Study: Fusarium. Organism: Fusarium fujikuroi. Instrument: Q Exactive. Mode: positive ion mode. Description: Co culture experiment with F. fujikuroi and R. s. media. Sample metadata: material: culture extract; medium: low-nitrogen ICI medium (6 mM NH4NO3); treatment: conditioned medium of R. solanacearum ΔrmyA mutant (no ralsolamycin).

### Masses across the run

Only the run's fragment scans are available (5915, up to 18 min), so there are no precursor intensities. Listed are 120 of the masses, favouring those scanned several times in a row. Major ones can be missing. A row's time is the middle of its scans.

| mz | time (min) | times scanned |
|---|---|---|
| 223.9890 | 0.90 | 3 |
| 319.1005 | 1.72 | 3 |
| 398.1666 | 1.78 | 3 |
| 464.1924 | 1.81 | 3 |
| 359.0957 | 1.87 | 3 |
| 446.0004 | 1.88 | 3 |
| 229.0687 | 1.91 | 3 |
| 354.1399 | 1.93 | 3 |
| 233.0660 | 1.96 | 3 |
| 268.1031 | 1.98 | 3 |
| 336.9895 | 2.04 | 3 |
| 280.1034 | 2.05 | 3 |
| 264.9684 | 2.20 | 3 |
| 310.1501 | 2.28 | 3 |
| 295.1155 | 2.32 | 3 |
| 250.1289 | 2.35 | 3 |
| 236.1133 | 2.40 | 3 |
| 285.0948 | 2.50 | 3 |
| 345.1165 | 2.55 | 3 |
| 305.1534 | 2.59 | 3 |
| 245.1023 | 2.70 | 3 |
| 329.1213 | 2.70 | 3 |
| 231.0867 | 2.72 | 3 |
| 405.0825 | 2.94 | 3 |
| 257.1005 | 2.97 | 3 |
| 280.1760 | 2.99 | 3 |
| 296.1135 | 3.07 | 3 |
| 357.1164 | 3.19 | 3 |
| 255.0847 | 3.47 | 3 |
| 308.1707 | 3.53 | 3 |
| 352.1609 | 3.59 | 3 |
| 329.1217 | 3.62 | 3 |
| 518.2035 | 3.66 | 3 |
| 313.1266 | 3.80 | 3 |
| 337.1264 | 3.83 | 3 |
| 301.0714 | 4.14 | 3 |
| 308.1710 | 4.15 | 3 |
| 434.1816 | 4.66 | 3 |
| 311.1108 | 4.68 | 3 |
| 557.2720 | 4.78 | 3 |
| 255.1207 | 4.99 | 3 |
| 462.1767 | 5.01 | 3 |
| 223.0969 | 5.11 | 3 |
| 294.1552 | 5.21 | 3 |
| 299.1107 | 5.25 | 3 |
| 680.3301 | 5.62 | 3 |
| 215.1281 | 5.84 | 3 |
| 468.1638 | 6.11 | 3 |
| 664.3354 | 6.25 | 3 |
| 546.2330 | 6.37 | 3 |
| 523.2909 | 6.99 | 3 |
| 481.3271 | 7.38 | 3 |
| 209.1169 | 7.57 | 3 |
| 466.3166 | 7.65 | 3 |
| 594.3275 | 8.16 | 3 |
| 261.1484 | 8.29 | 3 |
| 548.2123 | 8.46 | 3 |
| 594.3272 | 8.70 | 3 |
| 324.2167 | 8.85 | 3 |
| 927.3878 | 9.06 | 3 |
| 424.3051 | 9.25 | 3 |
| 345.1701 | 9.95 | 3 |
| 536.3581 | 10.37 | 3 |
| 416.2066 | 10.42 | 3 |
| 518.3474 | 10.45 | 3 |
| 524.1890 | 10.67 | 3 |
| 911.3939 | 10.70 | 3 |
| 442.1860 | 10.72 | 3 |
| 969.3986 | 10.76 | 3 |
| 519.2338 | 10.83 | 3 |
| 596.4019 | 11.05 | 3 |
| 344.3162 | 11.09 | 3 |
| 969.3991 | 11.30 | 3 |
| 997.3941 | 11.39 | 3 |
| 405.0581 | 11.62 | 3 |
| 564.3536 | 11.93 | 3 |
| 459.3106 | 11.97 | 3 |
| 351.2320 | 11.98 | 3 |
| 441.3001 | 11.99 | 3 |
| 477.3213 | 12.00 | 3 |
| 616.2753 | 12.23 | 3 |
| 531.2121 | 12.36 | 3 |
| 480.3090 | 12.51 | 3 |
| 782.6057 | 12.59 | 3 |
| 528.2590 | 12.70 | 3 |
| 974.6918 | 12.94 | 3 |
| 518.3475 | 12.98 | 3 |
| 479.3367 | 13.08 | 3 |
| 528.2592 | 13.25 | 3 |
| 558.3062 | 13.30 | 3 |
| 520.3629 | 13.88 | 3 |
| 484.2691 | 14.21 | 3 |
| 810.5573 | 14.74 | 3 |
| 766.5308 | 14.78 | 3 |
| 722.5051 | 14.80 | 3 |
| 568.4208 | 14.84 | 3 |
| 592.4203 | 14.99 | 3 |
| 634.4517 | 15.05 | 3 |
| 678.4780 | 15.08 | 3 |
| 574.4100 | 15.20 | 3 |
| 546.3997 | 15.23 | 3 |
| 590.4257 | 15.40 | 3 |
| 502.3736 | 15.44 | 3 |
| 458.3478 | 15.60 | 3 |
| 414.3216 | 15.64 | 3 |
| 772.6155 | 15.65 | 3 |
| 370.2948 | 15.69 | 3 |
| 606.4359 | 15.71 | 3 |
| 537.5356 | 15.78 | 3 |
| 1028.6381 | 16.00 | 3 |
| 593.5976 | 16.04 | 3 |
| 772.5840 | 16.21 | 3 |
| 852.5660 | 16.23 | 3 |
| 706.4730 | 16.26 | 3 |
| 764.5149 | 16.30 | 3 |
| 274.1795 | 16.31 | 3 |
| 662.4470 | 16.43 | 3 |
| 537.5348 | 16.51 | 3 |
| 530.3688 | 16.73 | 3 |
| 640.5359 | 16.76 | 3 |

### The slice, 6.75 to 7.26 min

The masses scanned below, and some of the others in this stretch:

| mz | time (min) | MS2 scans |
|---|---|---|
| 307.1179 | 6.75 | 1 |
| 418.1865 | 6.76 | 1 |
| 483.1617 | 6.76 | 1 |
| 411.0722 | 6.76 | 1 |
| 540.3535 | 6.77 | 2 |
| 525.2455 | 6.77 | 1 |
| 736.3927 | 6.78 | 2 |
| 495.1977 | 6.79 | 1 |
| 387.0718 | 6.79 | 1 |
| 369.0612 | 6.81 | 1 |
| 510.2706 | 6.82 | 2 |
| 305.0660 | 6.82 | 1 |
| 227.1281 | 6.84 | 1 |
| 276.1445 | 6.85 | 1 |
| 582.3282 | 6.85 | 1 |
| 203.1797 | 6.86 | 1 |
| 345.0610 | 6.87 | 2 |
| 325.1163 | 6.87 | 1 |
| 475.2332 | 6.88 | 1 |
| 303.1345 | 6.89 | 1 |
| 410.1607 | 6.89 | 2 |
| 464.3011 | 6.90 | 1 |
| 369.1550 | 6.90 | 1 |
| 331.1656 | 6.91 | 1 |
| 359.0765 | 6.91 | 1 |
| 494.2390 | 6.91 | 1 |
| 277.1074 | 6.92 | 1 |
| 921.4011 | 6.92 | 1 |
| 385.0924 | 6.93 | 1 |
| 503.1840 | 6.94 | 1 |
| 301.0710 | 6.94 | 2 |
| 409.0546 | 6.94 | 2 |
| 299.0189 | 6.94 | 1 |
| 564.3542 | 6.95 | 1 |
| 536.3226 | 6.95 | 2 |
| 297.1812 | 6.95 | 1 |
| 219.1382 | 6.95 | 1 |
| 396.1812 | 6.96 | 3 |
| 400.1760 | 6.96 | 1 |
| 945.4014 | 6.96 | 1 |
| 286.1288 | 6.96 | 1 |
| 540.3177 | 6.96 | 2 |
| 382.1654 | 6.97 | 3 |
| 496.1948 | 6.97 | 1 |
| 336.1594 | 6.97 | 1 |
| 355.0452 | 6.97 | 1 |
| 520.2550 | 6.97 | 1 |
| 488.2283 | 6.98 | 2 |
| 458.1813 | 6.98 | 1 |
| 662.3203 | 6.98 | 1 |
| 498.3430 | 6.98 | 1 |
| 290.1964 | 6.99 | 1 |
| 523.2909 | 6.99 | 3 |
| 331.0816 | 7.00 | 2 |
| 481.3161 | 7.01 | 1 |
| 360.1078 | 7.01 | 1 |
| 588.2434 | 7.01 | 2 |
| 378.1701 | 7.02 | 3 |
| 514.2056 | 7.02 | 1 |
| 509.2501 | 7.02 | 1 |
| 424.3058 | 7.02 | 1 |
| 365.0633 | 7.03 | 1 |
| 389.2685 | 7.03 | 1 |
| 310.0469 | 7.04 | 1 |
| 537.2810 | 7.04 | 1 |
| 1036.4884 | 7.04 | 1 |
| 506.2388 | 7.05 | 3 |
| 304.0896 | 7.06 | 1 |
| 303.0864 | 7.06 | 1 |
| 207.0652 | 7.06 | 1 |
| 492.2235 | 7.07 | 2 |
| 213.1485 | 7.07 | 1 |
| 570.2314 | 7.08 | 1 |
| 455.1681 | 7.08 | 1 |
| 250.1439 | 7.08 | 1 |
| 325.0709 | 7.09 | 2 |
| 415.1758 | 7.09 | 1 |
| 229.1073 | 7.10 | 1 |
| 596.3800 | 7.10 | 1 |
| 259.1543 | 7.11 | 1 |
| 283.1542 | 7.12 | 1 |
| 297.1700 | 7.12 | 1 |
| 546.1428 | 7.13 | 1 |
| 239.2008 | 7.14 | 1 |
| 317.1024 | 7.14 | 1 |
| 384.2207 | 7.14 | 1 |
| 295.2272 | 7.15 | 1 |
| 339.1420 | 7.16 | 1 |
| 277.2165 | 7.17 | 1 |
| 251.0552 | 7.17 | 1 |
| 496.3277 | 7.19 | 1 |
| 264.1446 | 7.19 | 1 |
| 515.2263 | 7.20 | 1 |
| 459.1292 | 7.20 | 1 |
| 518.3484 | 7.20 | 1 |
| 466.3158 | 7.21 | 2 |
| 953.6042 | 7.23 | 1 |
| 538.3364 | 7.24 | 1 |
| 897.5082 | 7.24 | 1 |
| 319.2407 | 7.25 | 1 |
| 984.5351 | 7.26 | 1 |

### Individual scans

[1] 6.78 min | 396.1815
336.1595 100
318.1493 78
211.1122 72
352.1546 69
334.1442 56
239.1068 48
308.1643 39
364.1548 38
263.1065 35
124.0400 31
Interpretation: Likely formula C23H25NO5 ([M+H]+, ion C23H26NO5+).
Annotated peaks:
  124.0400 C6H6NO2+
  211.1122 C15H15O+ (loss of C8H11NO4)
  239.1068 C16H15O2+ (loss of C7H11NO3)
  263.1065 C18H15O2+ (loss of C5H11NO3)
  308.1643 C20H22NO2+ (loss of C3H4O3)
  318.1493 C21H20NO2+ (loss of C2H6O3)
  334.1442 C21H20NO3+ (loss of C2H6O2)
  336.1595 C21H22NO3+ (loss of C2H4O2)
  352.1546 C21H22NO4+ (loss of C2H4O)
  364.1548 C22H22NO4+ (loss of CH4O)

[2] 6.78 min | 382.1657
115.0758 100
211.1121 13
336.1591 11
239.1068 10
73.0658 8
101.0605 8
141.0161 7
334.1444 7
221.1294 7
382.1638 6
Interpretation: Best ion formula, uncertain: C22H24NO5+. May be an in-source fragment.
Annotated peaks:
  73.0658 C4H9O+
  101.0605 C5H9O2+
  115.0758 C6H11O2+
  211.1121 C15H15O+ (loss of C7H9NO4)
  239.1068 C16H15O2+ (loss of C6H9NO3)
  334.1444 C21H20NO3+ (loss of CH4O2)
  382.1638 C22H24NO5+ precursor

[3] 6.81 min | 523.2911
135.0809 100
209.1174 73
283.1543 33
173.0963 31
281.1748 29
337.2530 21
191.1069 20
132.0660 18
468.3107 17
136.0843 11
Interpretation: Fragments with one fitting formula: 135.0809 C9H11O+, 132.0660 C5H10NO3+. Ranked ion formulas (unconfirmed): C29H39N4O5+, score 0.09.

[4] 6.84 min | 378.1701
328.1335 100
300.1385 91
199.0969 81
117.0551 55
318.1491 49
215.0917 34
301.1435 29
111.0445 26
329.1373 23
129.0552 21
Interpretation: Best ion formula, uncertain: C23H24NO4+.
Annotated peaks:
  111.0445 C6H7O2+
  117.0551 C5H9O3+
  129.0552 C6H9O3+
  199.0969 C10H15O4+ (loss of C13H9N)
  300.1385 C21H18NO+ (loss of C2H6O3)
  318.1491 C21H20NO2+ (loss of C2H4O2)
  328.1335 C22H18NO2+

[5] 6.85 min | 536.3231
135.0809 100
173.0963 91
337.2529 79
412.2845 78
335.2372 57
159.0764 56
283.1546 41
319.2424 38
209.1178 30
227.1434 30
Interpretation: Fragments with one fitting formula: 159.0764 C6H11N2O3+, 135.0809 C9H11O+. Ranked ion formulas (unconfirmed): C30H42N5O4+, score 0.11.

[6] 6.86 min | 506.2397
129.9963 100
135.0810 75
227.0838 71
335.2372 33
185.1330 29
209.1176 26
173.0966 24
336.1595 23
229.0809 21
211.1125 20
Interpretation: Best ion formula, uncertain: C26H36NO9+. This scan alone may not settle the call.
Annotated peaks:
  135.0810 C9H11O+
  173.0966 C12H13O+
  185.1330 C14H17+
  209.1176 C12H17O3+
  211.1125 C15H15O+
  335.2372 C24H31O+ (loss of C2H5NO8)
  336.1595 C18H24O6+•

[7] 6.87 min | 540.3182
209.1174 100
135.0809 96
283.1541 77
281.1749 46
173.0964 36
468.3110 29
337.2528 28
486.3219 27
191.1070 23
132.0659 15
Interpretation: Fragments with one fitting formula: 135.0809 C9H11O+, 132.0659 C5H10NO3+.

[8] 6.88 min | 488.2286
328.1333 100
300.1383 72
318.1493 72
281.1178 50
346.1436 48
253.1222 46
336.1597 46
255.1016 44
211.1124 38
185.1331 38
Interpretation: Not annotated.

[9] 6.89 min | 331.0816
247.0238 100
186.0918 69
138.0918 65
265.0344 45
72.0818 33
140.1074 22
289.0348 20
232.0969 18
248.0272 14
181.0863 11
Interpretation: Fragments with one fitting formula: 140.1074 C8H14NO+, 138.0918 C8H12NO+.

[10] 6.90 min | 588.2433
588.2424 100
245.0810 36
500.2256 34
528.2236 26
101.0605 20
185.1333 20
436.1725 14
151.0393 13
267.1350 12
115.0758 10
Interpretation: Precursor loses C2H4O2 to 528.2236. Ranked ion formulas (unconfirmed): C30H38NO11+, score 0.87. Top candidate: [M+H]+ of C30H37NO11. Assuming C30H38NO11+: fragment formulas: 528.2236 C28H34NO9+, 245.0810 C14H13O4+, 185.1333 C14H17+, 151.0393 C8H7O3+, 115.0758 C6H11O2+, 101.0605 C5H9O2+.

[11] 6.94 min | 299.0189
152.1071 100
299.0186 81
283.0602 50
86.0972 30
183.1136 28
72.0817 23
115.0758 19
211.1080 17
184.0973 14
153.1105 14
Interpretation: Fragments with one fitting formula: 86.0972 C5H12N+, 72.0817 C4H10N+.

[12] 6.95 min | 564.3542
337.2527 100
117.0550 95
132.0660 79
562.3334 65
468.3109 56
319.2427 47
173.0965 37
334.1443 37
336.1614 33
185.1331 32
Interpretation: Fragments with one fitting formula: 132.0660 C5H10NO3+, 117.0550 C5H9O3+.

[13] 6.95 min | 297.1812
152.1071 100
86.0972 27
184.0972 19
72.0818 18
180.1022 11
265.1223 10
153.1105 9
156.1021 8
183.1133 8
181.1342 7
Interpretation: Best ion formula, uncertain: C15H25N2O4+. The call may need more than this one scan.
Annotated peaks:
  72.0818 C4H10N+
  86.0972 C5H12N+
  152.1071 C9H14NO+ (loss of C6H11NO3)
  156.1021 C8H14NO2+ (loss of C7H11NO2)
  180.1022 C10H14NO2+ (loss of C5H11NO2)
  181.1342 C10H17N2O+ (loss of C5H8O3)
  183.1133 C9H15N2O2+ (loss of C6H10O2)
  184.0972 C9H14NO3+ (loss of C6H11NO)

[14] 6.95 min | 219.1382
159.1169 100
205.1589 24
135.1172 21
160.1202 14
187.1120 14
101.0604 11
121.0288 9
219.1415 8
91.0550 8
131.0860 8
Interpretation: The ion is C14H19O2+.
Annotated peaks:
  91.0550 C7H7+ (loss of C7H12O2)
  101.0604 C5H9O2+ (loss of C9H10)
  121.0288 C7H5O2+ (loss of C7H14)
  131.0860 C10H11+ (loss of C4H8O2)
  135.1172 C10H15+ (loss of C4H4O2)
  159.1169 C12H15+ (loss of C2H4O2)
  187.1120 C13H15O+ (loss of CH4O)

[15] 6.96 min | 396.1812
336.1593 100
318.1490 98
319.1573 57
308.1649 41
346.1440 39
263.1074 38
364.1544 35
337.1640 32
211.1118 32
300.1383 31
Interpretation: The ion is C23H26NO5+.
Annotated peaks:
  211.1118 C15H15O+ (loss of C8H11NO4)
  263.1074 C18H15O2+ (loss of C5H11NO3)
  300.1383 C21H18NO+
  308.1649 C20H22NO2+ (loss of C3H4O3)
  318.1490 C21H20NO2+ (loss of C2H6O3)
  319.1573 C21H21NO2+•
  336.1593 C21H22NO3+ (loss of C2H4O2)
  346.1440 C22H20NO3+
  364.1544 C22H22NO4+ (loss of CH4O)

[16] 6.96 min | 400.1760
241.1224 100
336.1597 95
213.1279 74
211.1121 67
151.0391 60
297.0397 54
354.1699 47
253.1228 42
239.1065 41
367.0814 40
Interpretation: Likely formula C22H25NO6 ([M+H]+, ion C22H26NO6+).
Annotated peaks:
  151.0391 C8H7O3+
  211.1121 C15H15O+ (loss of C7H11NO5)
  213.1279 C15H17O+ (loss of C7H9NO5)
  239.1065 C16H15O2+ (loss of C6H11NO4)
  241.1224 C16H17O2+ (loss of C6H9NO4)
  253.1228 C17H17O2+ (loss of C5H9NO4)
  336.1597 C21H22NO3+ (loss of CH2O2 + H2O)
  354.1699 C21H24NO4+ (loss of CH2O2)

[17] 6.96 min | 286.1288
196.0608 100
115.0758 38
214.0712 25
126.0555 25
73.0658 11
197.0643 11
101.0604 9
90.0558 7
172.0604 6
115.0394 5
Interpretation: Likely formula C13H19NO6 ([M+H]+, ion C13H20NO6+).
Annotated peaks:
  73.0658 C4H9O+
  90.0558 C3H8NO2+ (loss of C10H12O4)
  101.0604 C5H9O2+ (loss of C8H11NO4)
  115.0394 C5H7O3+ (loss of C8H13NO3)
  115.0758 C6H11O2+ (loss of C7H9NO4)
  126.0555 C6H8NO2+ (loss of C7H12O4)
  172.0604 C7H10NO4+ (loss of C6H10O2)
  196.0608 C9H10NO4+ (loss of C4H10O2)
  214.0712 C9H12NO5+ (loss of C4H8O)

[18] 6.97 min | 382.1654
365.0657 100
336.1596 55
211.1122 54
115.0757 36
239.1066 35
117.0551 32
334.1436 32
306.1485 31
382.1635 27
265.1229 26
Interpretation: Best ion formula, uncertain: C22H24NO5+. May be an in-source fragment.
Annotated peaks:
  115.0757 C6H11O2+
  117.0551 C5H9O3+
  211.1122 C15H15O+ (loss of C7H9NO4)
  239.1066 C16H15O2+ (loss of C6H9NO3)
  265.1229 C18H17O2+ (loss of C4H7NO3)
  334.1436 C21H20NO3+ (loss of CH4O2)
  336.1596 C21H22NO3+ (loss of CH2O2)
  382.1635 C22H24NO5+ precursor

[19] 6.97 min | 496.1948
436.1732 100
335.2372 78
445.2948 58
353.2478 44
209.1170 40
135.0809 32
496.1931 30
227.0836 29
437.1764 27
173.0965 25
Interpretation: Reads as calcium adduct ion (CaC18H36N2O11+).

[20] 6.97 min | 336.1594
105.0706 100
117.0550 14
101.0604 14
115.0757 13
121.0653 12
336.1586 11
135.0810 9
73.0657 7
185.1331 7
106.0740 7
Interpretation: The ion is C21H22NO3+. May be an in-source fragment.
Annotated peaks:
  73.0657 C4H9O+
  101.0604 C5H9O2+
  105.0706 C8H9+
  115.0757 C6H11O2+
  117.0550 C5H9O3+
  121.0653 C8H9O+
  135.0810 C9H11O+
  185.1331 C14H17+ (loss of C7H5NO3)
  336.1586 C21H22NO3+ precursor

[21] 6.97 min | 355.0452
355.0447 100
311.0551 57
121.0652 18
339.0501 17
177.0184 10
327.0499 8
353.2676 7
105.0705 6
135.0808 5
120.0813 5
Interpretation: Ranked ion formulas (unconfirmed): C18H11O8+, score 0.66. Assuming C18H11O8+: assigned ions: 327.0499 C17H11O7+, 311.0551 C17H11O6+, 177.0184 C9H5O4+.

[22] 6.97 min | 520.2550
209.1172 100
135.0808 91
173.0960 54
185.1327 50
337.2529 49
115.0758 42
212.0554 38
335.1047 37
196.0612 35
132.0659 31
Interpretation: Fragments with one fitting formula: 135.0808 C9H11O+, 132.0659 C5H10NO3+, 115.0758 C6H11O2+.

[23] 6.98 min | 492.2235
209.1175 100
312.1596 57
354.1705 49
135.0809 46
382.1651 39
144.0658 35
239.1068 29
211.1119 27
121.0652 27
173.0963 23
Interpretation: Fragments with one fitting formula: 144.0658 C6H10NO3+, 135.0809 C9H11O+, 121.0652 C8H9O+. Ranked ion formulas (unconfirmed): C25H34NO9+, score 0.45.

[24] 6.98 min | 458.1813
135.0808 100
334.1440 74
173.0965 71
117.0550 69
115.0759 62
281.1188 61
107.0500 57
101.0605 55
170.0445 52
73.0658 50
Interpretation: Fragments with one fitting formula: 135.0808 C9H11O+, 117.0550 C5H9O3+, 115.0759 C6H11O2+, 107.0500 C7H7O+, 101.0605 C5H9O2+.

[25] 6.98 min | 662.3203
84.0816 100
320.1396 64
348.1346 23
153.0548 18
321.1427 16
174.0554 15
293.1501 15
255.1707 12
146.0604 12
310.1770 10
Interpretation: Best ion formula, uncertain: C35H44N5O8+.
Annotated peaks:
  84.0816 C5H10N+
  146.0604 C9H8NO+
  153.0548 C8H9O3+
  174.0554 C10H8NO2+
  255.1707 C13H23N2O3+
  293.1501 C15H21N2O4+
  310.1770 C15H24N3O4+
  320.1396 C19H18N3O2+
  348.1346 C20H18N3O3+

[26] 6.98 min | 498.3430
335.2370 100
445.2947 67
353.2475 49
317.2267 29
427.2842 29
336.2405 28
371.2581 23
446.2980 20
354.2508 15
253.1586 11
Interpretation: Likely formula C27H44O7 ([M+NH4]+, ion C27H48NO7+). Class: Steroids and steroid derivatives.
Ranked candidates for C27H44O7 [M+NH4]+:
  CC(CCC(=O)OCC(O)CO)C1CCC2C3C(=O)CC4CC(O)CCC4(C)C3CC(O)C12C (in silico), p=20%
  none of these, p=80%
Annotated peaks:
  253.1586 C18H21O+
  335.2370 C24H31O+
  353.2475 C24H33O2+
  371.2581 C24H35O3+
  427.2842 C27H39O4+
  445.2947 C27H41O5+ (loss of 2 H2O + NH3)

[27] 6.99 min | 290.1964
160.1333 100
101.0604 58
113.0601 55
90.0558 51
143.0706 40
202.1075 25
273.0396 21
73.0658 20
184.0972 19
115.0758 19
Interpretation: Likely formula C14H27NO5 ([M+H]+, ion C14H28NO5+).
Ranked candidates for C14H27NO5 [M+H]+:
  CCCCCOC(=O)CCNC(=O)C(O)C(C)(C)CO, p=31%
  CC(C)(C)COC(=O)CCNC(=O)C(O)C(C)(C)CO, p=20%
  CC(C)CCOC(=O)CCNC(=O)C(O)C(C)(C)CO (in silico), p=4%
  none of these, p=45%
Annotated peaks:
  73.0658 C4H9O+
  90.0558 C3H8NO2+
  101.0604 C5H9O2+ (loss of C9H19NO3)
  113.0601 C6H9O2+ (loss of C8H19NO3)
  115.0758 C6H11O2+ (loss of C8H17NO3)
  143.0706 C7H11O3+ (loss of C7H17NO2)
  160.1333 C8H18NO2+ (loss of C6H10O3)
  202.1075 C9H16NO4+ (loss of C5H12O)

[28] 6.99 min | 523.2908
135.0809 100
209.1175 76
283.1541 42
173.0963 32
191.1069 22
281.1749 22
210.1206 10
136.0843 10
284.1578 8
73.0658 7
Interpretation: Fragments with one fitting formula: 135.0809 C9H11O+. Ranked ion formulas (unconfirmed): C29H39N4O5+, score 0.11.

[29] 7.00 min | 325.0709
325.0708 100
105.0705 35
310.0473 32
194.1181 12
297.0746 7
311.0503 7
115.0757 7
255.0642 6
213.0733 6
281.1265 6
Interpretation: Best ion formula, uncertain: C18H13O6+. Another ion of the same compound would help confirm this.

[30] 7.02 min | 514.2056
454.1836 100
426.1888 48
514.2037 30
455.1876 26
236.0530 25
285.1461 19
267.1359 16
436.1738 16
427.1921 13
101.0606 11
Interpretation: Fragments with one fitting formula: 101.0606 C5H9O2+.

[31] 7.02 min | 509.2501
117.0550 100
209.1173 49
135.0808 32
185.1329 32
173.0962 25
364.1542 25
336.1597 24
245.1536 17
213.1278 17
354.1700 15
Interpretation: Fragments with one fitting formula: 135.0808 C9H11O+, 117.0550 C5H9O3+.

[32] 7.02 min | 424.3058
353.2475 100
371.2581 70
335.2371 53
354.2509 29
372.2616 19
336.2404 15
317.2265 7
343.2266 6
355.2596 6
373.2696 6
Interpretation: Likely 3-Dehydrocholic acid, CC(CCC(=O)O)C1CCC2C3C(O)CC4CC(=O)CCC4(C)C3CC(O)C12C or a close isomer (C24H38O5, [M+NH4]+). Class: Steroids and steroid derivatives.
Ranked candidates for C24H38O5 [M+NH4]+:
  3-Dehydrocholic acid, CC(CCC(=O)O)C1CCC2C3C(O)CC4CC(=O)CCC4(C)C3CC(O)C12C, p=19%
  none of these, p=81%
Annotated peaks:
  335.2371 C24H31O+
  343.2266 C22H31O3+
  353.2475 C24H33O2+
  371.2581 C24H35O3+ (loss of 2 H2O + NH3)

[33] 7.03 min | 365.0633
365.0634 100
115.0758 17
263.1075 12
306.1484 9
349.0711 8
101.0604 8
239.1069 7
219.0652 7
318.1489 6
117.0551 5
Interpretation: Best ion formula, uncertain: C18H14NaO7+. Another ion of the same compound would help confirm this.

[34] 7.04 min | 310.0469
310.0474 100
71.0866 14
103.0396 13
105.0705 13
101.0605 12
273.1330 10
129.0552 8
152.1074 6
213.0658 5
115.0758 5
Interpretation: Fragments with one fitting formula: 129.0552 C6H9O3+, 105.0705 C8H9+, 103.0396 C4H7O3+, 101.0605 C5H9O2+.

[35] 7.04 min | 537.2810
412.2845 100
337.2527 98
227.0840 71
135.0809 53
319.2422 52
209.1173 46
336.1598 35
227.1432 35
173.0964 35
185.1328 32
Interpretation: Fragments with one fitting formula: 135.0809 C9H11O+.

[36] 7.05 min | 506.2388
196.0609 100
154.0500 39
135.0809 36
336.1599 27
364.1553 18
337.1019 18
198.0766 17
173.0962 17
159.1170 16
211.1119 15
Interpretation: Likely formula C26H35NO9 ([M+H]+, ion C26H36NO9+).
Annotated peaks:
  135.0809 C9H11O+
  154.0500 C7H8NO3+
  159.1170 C12H15+
  173.0962 C12H13O+
  196.0609 C9H10NO4+
  198.0766 C9H12NO4+
  211.1119 C15H15O+

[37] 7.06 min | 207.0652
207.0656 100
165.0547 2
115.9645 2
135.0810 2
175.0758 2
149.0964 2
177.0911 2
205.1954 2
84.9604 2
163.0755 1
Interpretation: Precursor loses C2H2O to 165.0547, CO2 to 163.0755. Fragments with one fitting formula: 135.0810 C9H11O+.

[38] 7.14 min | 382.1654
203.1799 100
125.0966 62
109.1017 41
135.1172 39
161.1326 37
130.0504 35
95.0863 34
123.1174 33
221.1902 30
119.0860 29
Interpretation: Best ion formula, uncertain: C22H24NO5+. Another ion of the same compound would help confirm this.
Annotated peaks:
  95.0863 C7H11+
  109.1017 C8H13+
  119.0860 C9H11+
  123.1174 C9H15+
  125.0966 C8H13O+
  130.0504 C5H8NO3+
  135.1172 C10H15+
  161.1326 C12H17+

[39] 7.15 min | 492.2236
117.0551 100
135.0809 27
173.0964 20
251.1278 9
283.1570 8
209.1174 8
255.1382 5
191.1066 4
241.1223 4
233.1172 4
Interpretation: Fragments with one fitting formula: 135.0809 C9H11O+, 117.0551 C5H9O3+.

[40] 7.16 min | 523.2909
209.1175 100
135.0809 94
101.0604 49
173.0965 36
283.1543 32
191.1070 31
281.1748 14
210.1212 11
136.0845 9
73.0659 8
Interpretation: Fragments with one fitting formula: 135.0809 C9H11O+, 101.0604 C5H9O2+. Ranked ion formulas (unconfirmed): C29H39N4O5+, score 0.13.

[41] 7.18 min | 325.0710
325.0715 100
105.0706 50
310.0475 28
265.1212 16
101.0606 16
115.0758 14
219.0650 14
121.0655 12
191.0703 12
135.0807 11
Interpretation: Fragments with one fitting formula: 121.0655 C8H9O+, 115.0758 C6H11O2+, 105.0706 C8H9+, 101.0606 C5H9O2+.

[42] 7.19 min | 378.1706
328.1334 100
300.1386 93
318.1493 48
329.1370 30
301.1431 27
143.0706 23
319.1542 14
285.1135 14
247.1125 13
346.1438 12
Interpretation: Best ion formula, uncertain: C23H24NO4+.
Annotated peaks:
  143.0706 C7H11O3+
  247.1125 C18H15O+ (loss of C5H9NO3)
  285.1135 C17H17O4+ (loss of C6H7N)
  300.1386 C21H18NO+ (loss of C2H6O3)
  318.1493 C21H20NO2+ (loss of C2H4O2)
  328.1334 C22H18NO2+
  346.1438 C22H20NO3+ (loss of CH4O)

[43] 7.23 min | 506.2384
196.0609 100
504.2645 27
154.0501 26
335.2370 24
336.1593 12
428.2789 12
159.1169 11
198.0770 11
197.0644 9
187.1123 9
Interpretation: Likely formula C26H35NO9 ([M+H]+, ion C26H36NO9+).
Annotated peaks:
  154.0501 C7H8NO3+
  159.1169 C12H15+
  187.1123 C13H15O+
  196.0609 C9H10NO4+
  198.0770 C9H12NO4+
  335.2370 C24H31O+ (loss of C2H5NO8)
  336.1593 C18H24O6+•

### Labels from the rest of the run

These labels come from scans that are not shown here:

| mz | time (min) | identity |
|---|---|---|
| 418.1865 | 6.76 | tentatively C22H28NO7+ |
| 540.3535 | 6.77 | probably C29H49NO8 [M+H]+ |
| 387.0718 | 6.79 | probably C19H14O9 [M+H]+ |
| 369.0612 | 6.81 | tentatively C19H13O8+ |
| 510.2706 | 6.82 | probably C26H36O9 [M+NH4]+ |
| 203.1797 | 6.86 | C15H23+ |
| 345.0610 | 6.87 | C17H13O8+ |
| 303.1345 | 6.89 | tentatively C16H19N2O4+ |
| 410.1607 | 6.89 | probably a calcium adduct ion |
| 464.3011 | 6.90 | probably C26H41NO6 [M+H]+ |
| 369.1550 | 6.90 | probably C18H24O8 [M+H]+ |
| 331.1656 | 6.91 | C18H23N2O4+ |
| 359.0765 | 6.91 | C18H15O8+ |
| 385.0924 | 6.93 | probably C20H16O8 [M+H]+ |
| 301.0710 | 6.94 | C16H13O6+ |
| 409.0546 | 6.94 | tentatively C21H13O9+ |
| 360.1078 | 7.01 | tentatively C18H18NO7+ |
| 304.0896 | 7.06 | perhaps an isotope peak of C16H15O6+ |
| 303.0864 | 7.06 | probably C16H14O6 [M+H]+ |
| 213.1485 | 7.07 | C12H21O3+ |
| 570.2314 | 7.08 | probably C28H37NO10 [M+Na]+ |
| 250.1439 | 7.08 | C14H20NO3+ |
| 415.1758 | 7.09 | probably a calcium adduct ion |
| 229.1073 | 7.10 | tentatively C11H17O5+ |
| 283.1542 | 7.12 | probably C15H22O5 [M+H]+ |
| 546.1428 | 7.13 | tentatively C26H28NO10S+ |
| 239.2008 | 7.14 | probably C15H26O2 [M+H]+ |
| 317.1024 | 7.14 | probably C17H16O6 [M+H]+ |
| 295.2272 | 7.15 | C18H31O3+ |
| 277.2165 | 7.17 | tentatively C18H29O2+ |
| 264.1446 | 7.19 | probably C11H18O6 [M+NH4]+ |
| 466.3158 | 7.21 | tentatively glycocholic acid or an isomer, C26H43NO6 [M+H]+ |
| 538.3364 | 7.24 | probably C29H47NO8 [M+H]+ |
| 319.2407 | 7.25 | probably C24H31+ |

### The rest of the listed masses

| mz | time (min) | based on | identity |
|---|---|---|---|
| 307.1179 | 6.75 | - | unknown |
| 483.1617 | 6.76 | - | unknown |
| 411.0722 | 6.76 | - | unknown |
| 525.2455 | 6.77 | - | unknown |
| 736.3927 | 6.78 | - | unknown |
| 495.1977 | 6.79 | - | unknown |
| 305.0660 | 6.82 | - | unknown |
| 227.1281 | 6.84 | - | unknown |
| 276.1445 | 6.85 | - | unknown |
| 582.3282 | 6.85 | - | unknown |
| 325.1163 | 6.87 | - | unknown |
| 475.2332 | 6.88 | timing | probably [M+H-H2O]+ of the molecule that gives 510.2706 (C26H36O9) |
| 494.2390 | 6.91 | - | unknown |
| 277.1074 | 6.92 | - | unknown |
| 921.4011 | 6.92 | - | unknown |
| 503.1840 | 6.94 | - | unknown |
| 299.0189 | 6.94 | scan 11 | unknown |
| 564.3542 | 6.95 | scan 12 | unknown |
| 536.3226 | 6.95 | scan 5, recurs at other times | unknown (perhaps background, or a peak's tail) |
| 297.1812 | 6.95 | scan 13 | tentatively C15H25N2O4+ |
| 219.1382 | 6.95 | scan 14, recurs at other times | C14H19O2+ (perhaps background, or a peak's tail) |
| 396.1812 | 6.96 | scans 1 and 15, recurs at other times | probably C23H25NO5 [M+H]+ (perhaps background, or a peak's tail) |
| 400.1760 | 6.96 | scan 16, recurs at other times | probably C22H25NO6 [M+H]+ (perhaps background, or a peak's tail) |
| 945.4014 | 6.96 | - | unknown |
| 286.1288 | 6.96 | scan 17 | probably C13H19NO6 [M+H]+ |
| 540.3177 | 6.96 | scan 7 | unknown |
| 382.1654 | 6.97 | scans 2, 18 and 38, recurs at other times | tentatively C22H24NO5+ (perhaps background, or a peak's tail) |
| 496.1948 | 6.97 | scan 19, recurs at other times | probably a calcium adduct ion (perhaps background, or a peak's tail) |
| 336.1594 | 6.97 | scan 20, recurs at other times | probably C21H22NO3+ (perhaps background, or a peak's tail) |
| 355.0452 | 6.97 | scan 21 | unknown |
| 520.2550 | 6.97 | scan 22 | unknown |
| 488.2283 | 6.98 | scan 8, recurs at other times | unknown (perhaps background, or a peak's tail) |
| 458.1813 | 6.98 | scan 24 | unknown |
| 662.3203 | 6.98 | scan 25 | tentatively C35H44N5O8+ |
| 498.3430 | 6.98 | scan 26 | probably C27H44O7 [M+NH4]+ |
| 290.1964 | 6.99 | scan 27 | probably C14H27NO5 [M+H]+ |
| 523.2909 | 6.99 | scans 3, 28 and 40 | unknown |
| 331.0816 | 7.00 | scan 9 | unknown |
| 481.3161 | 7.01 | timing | probably [M+H]+ of the molecule that gives 498.3430 (C27H44O7) |
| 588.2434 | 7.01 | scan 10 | unknown |
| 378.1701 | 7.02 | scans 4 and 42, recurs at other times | tentatively C23H24NO4+ (perhaps background, or a peak's tail) |
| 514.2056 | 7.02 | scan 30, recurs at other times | unknown (perhaps background, or a peak's tail) |
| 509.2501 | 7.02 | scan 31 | unknown |
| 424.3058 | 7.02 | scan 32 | likely 3-Dehydrocholic acid or an isomer, C24H38O5 [M+NH4]+ |
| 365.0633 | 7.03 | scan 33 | tentatively C18H14NaO7+ |
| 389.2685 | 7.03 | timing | probably [M+H-H2O]+ of the molecule that gives 424.3058 (likely 3-Dehydrocholic acid or an isomer) |
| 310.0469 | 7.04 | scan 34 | unknown |
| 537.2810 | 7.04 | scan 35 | unknown |
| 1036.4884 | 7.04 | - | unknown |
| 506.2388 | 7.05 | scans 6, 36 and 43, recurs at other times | probably C26H35NO9 [M+H]+ (perhaps background, or a peak's tail) |
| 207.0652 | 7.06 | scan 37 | unknown |
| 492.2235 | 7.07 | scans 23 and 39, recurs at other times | unknown (perhaps background, or a peak's tail) |
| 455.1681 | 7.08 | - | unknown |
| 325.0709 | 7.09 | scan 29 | tentatively C18H13O6+ |
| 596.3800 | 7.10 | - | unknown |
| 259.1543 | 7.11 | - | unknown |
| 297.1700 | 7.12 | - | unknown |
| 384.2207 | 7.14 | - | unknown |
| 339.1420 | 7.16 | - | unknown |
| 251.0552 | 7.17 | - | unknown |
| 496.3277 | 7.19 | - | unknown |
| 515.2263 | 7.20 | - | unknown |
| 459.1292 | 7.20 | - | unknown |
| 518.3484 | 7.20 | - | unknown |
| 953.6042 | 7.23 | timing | probably [2M+Na]+ of the molecule that gives 466.3158 (tentatively glycocholic acid or an isomer) |
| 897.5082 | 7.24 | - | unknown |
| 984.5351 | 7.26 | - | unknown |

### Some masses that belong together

- At 6.82 min, 2 masses probably come from one molecule, C26H36O9: 510.2706 [M+NH4]+ and 475.2332 [M+H-H2O]+.
- At 6.98 min, 2 masses probably come from one molecule, C27H44O7: 498.3430 [M+NH4]+ and 481.3161 [M+H]+.
- At 7.02 min, 2 masses probably come from one molecule, likely 3-Dehydrocholic acid or an isomer (C24H38O5): 424.3058 [M+NH4]+ and 389.2685 [M+H-H2O]+.
- At 7.21 min, 2 masses probably come from one molecule, tentatively glycocholic acid or an isomer (C26H43NO6): 466.3158 [M+H]+ and 953.6042 [2M+Na]+.